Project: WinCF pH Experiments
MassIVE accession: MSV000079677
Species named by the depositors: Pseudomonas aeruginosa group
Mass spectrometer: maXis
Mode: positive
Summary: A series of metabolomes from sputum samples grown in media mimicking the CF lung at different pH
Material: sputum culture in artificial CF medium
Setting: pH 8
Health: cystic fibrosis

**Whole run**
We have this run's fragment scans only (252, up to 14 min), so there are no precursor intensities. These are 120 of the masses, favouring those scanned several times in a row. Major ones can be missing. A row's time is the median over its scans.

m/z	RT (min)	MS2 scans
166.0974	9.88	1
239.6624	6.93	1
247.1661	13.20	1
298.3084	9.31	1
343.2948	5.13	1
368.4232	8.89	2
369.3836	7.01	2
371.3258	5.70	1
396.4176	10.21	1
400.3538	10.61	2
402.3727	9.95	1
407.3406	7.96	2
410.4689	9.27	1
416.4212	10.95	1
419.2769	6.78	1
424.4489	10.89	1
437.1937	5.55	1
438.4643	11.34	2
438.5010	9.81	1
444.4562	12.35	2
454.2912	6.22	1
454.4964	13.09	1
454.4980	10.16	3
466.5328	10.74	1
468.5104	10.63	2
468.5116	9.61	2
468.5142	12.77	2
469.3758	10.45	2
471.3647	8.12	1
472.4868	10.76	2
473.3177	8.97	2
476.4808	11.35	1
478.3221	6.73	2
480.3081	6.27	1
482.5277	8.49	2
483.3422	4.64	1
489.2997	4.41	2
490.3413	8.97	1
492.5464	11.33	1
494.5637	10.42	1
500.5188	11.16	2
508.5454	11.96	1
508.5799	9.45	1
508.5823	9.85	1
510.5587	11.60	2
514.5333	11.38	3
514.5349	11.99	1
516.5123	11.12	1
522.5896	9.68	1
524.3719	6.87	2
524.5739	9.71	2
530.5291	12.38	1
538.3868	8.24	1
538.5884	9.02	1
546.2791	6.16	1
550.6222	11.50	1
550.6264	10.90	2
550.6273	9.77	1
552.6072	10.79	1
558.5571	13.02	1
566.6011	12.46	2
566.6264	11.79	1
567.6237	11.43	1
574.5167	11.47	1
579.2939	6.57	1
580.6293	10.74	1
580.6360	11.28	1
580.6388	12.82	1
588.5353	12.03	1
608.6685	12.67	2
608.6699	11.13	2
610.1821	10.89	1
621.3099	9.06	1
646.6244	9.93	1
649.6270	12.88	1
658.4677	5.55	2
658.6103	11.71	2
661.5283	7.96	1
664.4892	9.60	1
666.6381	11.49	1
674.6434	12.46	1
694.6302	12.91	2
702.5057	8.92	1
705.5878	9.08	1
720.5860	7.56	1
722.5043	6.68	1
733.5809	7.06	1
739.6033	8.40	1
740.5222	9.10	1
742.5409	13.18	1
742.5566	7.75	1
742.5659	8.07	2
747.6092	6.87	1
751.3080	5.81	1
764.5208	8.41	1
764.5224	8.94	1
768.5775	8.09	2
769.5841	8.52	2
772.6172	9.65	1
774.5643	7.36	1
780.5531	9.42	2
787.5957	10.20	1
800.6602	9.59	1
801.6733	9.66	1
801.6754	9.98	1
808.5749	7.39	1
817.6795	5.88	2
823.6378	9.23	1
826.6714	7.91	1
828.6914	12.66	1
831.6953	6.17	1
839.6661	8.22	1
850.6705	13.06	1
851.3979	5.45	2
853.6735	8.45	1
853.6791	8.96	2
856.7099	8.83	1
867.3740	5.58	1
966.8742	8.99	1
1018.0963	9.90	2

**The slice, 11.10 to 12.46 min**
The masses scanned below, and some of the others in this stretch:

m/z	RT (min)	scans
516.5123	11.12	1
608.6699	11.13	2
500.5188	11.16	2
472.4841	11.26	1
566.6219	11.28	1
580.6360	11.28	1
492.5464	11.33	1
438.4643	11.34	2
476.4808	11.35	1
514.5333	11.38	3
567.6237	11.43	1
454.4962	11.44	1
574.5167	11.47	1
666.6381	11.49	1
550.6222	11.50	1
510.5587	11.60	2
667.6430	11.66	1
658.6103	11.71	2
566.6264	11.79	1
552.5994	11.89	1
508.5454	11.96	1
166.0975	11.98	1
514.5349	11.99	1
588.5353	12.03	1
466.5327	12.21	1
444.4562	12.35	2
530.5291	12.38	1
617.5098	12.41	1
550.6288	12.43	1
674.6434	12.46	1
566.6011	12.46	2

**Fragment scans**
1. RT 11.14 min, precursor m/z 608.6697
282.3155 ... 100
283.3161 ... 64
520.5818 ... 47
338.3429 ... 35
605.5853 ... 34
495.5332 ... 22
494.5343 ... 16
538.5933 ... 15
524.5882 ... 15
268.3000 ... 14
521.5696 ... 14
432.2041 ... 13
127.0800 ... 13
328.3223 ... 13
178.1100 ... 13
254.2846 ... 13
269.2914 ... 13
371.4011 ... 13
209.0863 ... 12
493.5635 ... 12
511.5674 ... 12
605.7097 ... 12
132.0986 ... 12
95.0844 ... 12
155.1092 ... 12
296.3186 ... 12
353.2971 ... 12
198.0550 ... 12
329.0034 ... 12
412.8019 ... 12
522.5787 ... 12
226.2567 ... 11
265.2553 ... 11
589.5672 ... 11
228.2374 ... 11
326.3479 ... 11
Best ion formula, uncertain: C41H86NO+. Some main peaks are unassigned, so the spectrum may be mixed.

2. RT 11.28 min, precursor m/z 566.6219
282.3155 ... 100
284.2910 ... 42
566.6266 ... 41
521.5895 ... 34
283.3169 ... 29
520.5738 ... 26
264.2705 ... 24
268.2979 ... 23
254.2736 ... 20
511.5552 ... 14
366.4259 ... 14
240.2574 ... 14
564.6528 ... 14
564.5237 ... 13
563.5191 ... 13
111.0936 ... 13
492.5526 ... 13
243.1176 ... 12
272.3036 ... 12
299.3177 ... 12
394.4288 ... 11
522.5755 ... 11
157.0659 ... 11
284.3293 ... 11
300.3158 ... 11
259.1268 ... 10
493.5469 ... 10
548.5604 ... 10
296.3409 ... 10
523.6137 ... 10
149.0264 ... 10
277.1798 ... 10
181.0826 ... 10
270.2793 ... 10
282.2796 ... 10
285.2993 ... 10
Best ion formula, uncertain: C38H80NO+.

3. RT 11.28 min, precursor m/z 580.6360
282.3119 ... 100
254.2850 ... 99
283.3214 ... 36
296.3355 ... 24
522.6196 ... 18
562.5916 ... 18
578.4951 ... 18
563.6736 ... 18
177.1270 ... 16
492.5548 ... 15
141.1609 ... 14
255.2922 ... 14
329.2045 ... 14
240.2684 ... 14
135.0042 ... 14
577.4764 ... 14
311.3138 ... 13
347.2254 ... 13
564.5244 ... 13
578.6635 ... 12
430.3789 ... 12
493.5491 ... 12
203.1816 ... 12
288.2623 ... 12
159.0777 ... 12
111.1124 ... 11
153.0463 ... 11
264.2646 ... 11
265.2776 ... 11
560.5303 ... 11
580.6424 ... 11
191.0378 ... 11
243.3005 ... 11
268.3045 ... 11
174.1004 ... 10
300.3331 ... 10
The ion is C39H82NO+. A better scan would help confirm this. Some main peaks are unassigned, so the spectrum may be mixed.

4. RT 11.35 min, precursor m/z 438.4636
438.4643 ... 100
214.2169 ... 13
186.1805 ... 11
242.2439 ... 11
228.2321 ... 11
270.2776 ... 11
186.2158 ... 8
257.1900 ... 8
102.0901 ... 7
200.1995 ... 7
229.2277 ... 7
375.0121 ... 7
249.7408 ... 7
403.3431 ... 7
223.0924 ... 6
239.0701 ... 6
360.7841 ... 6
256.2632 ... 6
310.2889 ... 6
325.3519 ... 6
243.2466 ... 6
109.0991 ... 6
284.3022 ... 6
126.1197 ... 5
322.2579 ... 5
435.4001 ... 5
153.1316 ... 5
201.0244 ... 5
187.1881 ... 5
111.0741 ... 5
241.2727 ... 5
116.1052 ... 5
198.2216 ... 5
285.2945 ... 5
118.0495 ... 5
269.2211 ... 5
Best ion formula, uncertain: C29H60NO+. A better scan would help confirm this.

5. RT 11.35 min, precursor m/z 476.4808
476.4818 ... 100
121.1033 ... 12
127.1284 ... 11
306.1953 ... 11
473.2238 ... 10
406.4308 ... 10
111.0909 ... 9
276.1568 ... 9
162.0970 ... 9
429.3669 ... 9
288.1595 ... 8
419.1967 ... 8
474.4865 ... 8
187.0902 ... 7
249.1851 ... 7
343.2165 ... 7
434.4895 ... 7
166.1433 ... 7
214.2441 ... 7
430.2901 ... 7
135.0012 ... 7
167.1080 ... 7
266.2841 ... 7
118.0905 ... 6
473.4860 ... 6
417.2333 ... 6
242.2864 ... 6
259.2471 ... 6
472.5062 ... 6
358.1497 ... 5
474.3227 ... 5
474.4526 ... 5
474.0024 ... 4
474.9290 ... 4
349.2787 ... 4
Best ion formula, uncertain: C30H63NNaO+. This ion alone may not settle the call.

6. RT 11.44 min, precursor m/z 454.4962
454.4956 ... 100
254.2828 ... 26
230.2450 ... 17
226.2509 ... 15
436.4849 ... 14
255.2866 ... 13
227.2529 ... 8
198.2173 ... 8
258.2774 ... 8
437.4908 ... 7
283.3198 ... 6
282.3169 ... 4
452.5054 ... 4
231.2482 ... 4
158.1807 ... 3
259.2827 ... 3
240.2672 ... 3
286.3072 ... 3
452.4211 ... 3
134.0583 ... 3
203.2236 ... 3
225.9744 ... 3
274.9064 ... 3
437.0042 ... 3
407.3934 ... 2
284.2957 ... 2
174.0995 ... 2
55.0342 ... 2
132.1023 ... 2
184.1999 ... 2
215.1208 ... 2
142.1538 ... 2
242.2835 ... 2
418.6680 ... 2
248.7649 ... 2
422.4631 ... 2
The ion is C30H64NO+. A better scan would help confirm this.

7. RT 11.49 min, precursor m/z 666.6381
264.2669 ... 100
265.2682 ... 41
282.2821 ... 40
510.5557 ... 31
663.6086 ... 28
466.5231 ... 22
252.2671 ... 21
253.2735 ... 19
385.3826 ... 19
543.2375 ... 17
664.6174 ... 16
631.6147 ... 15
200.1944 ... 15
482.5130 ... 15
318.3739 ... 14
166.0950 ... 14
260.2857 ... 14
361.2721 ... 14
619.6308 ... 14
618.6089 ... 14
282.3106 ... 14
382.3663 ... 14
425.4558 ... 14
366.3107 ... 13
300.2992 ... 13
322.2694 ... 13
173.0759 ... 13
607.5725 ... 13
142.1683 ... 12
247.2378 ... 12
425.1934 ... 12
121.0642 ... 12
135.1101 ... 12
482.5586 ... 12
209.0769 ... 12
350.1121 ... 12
Probably Cer 42:1;O3, C42H83NO4, as [M+H]+. Some main peaks are unassigned, so the spectrum may be mixed.

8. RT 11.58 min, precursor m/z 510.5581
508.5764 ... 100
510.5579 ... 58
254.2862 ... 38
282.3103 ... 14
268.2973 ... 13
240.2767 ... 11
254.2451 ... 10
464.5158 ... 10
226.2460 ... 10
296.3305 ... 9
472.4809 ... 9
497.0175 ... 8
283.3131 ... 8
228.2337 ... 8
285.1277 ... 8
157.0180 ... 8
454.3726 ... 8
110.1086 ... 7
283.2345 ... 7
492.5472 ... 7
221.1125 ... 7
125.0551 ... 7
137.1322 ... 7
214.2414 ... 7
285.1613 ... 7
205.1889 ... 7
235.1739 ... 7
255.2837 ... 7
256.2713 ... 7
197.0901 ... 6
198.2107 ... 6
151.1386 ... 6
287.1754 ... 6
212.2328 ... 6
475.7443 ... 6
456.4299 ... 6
Best ion formula, uncertain: C34H72NO+. A better scan would help confirm this.

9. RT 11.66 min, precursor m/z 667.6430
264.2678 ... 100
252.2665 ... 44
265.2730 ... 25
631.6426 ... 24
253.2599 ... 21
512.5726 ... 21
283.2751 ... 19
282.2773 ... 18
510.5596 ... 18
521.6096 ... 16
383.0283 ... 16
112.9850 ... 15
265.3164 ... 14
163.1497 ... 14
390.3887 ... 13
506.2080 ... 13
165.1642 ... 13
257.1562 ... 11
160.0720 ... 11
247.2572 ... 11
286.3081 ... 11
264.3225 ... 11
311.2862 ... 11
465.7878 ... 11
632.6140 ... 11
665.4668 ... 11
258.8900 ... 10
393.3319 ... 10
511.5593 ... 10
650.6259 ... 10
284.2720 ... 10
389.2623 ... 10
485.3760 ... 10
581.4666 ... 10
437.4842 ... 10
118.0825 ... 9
Best ion formula, uncertain: C42H84NO4+. What was isolated is the M+1 isotope of that ion.

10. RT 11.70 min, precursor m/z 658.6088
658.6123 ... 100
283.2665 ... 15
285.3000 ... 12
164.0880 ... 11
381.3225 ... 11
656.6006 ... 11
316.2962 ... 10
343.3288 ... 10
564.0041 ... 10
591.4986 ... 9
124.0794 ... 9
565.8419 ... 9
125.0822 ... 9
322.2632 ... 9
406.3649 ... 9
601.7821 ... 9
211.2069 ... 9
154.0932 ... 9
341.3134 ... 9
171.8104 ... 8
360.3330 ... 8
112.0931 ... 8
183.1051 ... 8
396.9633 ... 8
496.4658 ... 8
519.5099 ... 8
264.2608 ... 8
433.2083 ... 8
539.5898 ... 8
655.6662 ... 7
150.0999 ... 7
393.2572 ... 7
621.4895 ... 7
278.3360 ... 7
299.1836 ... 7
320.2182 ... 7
Best ion formula, uncertain: C41H81NNaO3+. This ion alone may not settle the call.

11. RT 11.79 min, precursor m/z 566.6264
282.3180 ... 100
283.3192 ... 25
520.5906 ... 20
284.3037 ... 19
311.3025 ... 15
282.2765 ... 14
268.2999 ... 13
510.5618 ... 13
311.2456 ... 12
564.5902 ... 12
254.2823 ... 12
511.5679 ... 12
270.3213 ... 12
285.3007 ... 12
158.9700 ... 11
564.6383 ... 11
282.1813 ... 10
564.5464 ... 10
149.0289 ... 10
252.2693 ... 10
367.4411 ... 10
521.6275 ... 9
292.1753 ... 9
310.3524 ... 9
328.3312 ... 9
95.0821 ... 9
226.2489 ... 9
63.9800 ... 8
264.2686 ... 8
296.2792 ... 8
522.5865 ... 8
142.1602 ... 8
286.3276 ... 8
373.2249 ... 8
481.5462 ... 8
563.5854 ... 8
Best ion formula, uncertain: C38H80NO+. A better scan would help confirm this.

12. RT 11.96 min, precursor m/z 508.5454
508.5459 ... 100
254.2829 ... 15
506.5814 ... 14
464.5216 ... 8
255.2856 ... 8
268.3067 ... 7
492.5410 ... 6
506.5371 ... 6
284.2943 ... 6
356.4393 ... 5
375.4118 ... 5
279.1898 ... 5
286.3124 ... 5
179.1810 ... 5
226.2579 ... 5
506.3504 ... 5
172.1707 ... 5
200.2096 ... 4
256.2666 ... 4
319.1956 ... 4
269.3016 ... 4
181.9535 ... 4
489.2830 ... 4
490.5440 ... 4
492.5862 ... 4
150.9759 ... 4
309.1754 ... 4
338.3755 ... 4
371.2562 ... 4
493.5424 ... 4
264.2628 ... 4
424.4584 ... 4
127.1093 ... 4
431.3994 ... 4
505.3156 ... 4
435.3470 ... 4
Best ion formula, uncertain: C34H70NO+.

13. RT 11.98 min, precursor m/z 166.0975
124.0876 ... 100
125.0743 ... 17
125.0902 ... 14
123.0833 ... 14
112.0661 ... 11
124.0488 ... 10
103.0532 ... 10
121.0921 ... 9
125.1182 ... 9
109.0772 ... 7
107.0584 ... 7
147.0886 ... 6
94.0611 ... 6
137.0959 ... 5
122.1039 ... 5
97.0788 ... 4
Likely formula C8H11N3O ([M+H]+, ion C8H12N3O+). A better scan would help confirm this.
Peak assignments:
  124.0876 C6H10N3+ (C2H2O lost)

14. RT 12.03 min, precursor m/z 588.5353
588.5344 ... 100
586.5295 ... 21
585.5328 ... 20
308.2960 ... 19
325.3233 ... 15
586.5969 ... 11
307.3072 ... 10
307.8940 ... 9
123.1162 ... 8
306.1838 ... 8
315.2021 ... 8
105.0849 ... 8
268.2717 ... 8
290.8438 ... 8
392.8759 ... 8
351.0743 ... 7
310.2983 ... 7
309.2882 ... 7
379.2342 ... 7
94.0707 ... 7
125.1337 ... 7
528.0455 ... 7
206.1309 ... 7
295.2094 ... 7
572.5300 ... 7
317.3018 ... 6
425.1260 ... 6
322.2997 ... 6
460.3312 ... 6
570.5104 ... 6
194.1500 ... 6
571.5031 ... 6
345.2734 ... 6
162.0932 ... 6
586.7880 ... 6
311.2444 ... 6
Best ion formula, uncertain: C36H71NNaO3+. This ion alone may not settle the call.

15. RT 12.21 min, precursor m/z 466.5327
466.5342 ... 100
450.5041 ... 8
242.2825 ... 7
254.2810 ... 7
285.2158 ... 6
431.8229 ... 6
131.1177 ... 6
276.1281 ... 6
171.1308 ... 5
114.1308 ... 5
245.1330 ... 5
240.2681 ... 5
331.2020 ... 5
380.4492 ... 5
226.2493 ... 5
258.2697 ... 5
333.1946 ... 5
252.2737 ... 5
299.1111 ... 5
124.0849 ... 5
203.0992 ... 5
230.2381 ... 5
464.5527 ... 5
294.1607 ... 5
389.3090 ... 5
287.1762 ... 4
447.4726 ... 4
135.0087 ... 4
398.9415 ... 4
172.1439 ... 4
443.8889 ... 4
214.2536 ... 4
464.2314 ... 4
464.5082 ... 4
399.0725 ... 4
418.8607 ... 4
Best ion formula, uncertain: C32H68N+. A better scan would help confirm this.

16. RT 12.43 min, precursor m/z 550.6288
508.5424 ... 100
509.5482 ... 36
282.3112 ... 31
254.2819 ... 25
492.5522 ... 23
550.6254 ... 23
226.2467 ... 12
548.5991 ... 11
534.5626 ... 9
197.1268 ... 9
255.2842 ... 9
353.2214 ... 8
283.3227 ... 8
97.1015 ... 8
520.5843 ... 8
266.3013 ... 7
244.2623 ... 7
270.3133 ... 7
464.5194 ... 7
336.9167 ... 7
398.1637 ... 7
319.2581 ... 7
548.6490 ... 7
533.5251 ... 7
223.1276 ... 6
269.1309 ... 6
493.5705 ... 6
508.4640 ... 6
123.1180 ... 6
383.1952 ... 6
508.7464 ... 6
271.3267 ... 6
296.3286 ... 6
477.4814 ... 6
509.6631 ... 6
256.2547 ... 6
Best ion formula, uncertain: C38H80N+. Some main peaks are unassigned, so the spectrum may be mixed.

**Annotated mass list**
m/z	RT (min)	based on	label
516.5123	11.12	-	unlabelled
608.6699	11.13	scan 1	tentatively C41H86NO+ (the spectrum may be mixed)
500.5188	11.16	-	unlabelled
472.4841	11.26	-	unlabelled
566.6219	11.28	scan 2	tentatively C38H80NO+
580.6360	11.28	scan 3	probably C39H82NO+ (the spectrum may be mixed)
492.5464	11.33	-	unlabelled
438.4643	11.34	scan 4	tentatively C29H60NO+
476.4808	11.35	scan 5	tentatively C30H63NNaO+
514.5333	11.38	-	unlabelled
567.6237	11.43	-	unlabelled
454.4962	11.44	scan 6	probably C30H64NO+
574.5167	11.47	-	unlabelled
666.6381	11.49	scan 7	likely Cer 42:1;O3, C42H83NO4 [M+H]+ (the spectrum may be mixed)
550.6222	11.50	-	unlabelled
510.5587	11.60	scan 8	tentatively C34H72NO+
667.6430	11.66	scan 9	perhaps an isotope peak of C42H84NO4+
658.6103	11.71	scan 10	tentatively C41H81NNaO3+
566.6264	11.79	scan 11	tentatively C38H80NO+
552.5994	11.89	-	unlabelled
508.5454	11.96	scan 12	tentatively C34H70NO+
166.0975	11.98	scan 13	probably C8H11N3O [M+H]+
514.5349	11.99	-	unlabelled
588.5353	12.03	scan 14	tentatively C36H71NNaO3+
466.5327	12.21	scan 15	tentatively C32H68N+
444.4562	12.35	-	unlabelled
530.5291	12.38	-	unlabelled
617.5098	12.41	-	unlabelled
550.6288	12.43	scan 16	tentatively C38H80N+ (the spectrum may be mixed)
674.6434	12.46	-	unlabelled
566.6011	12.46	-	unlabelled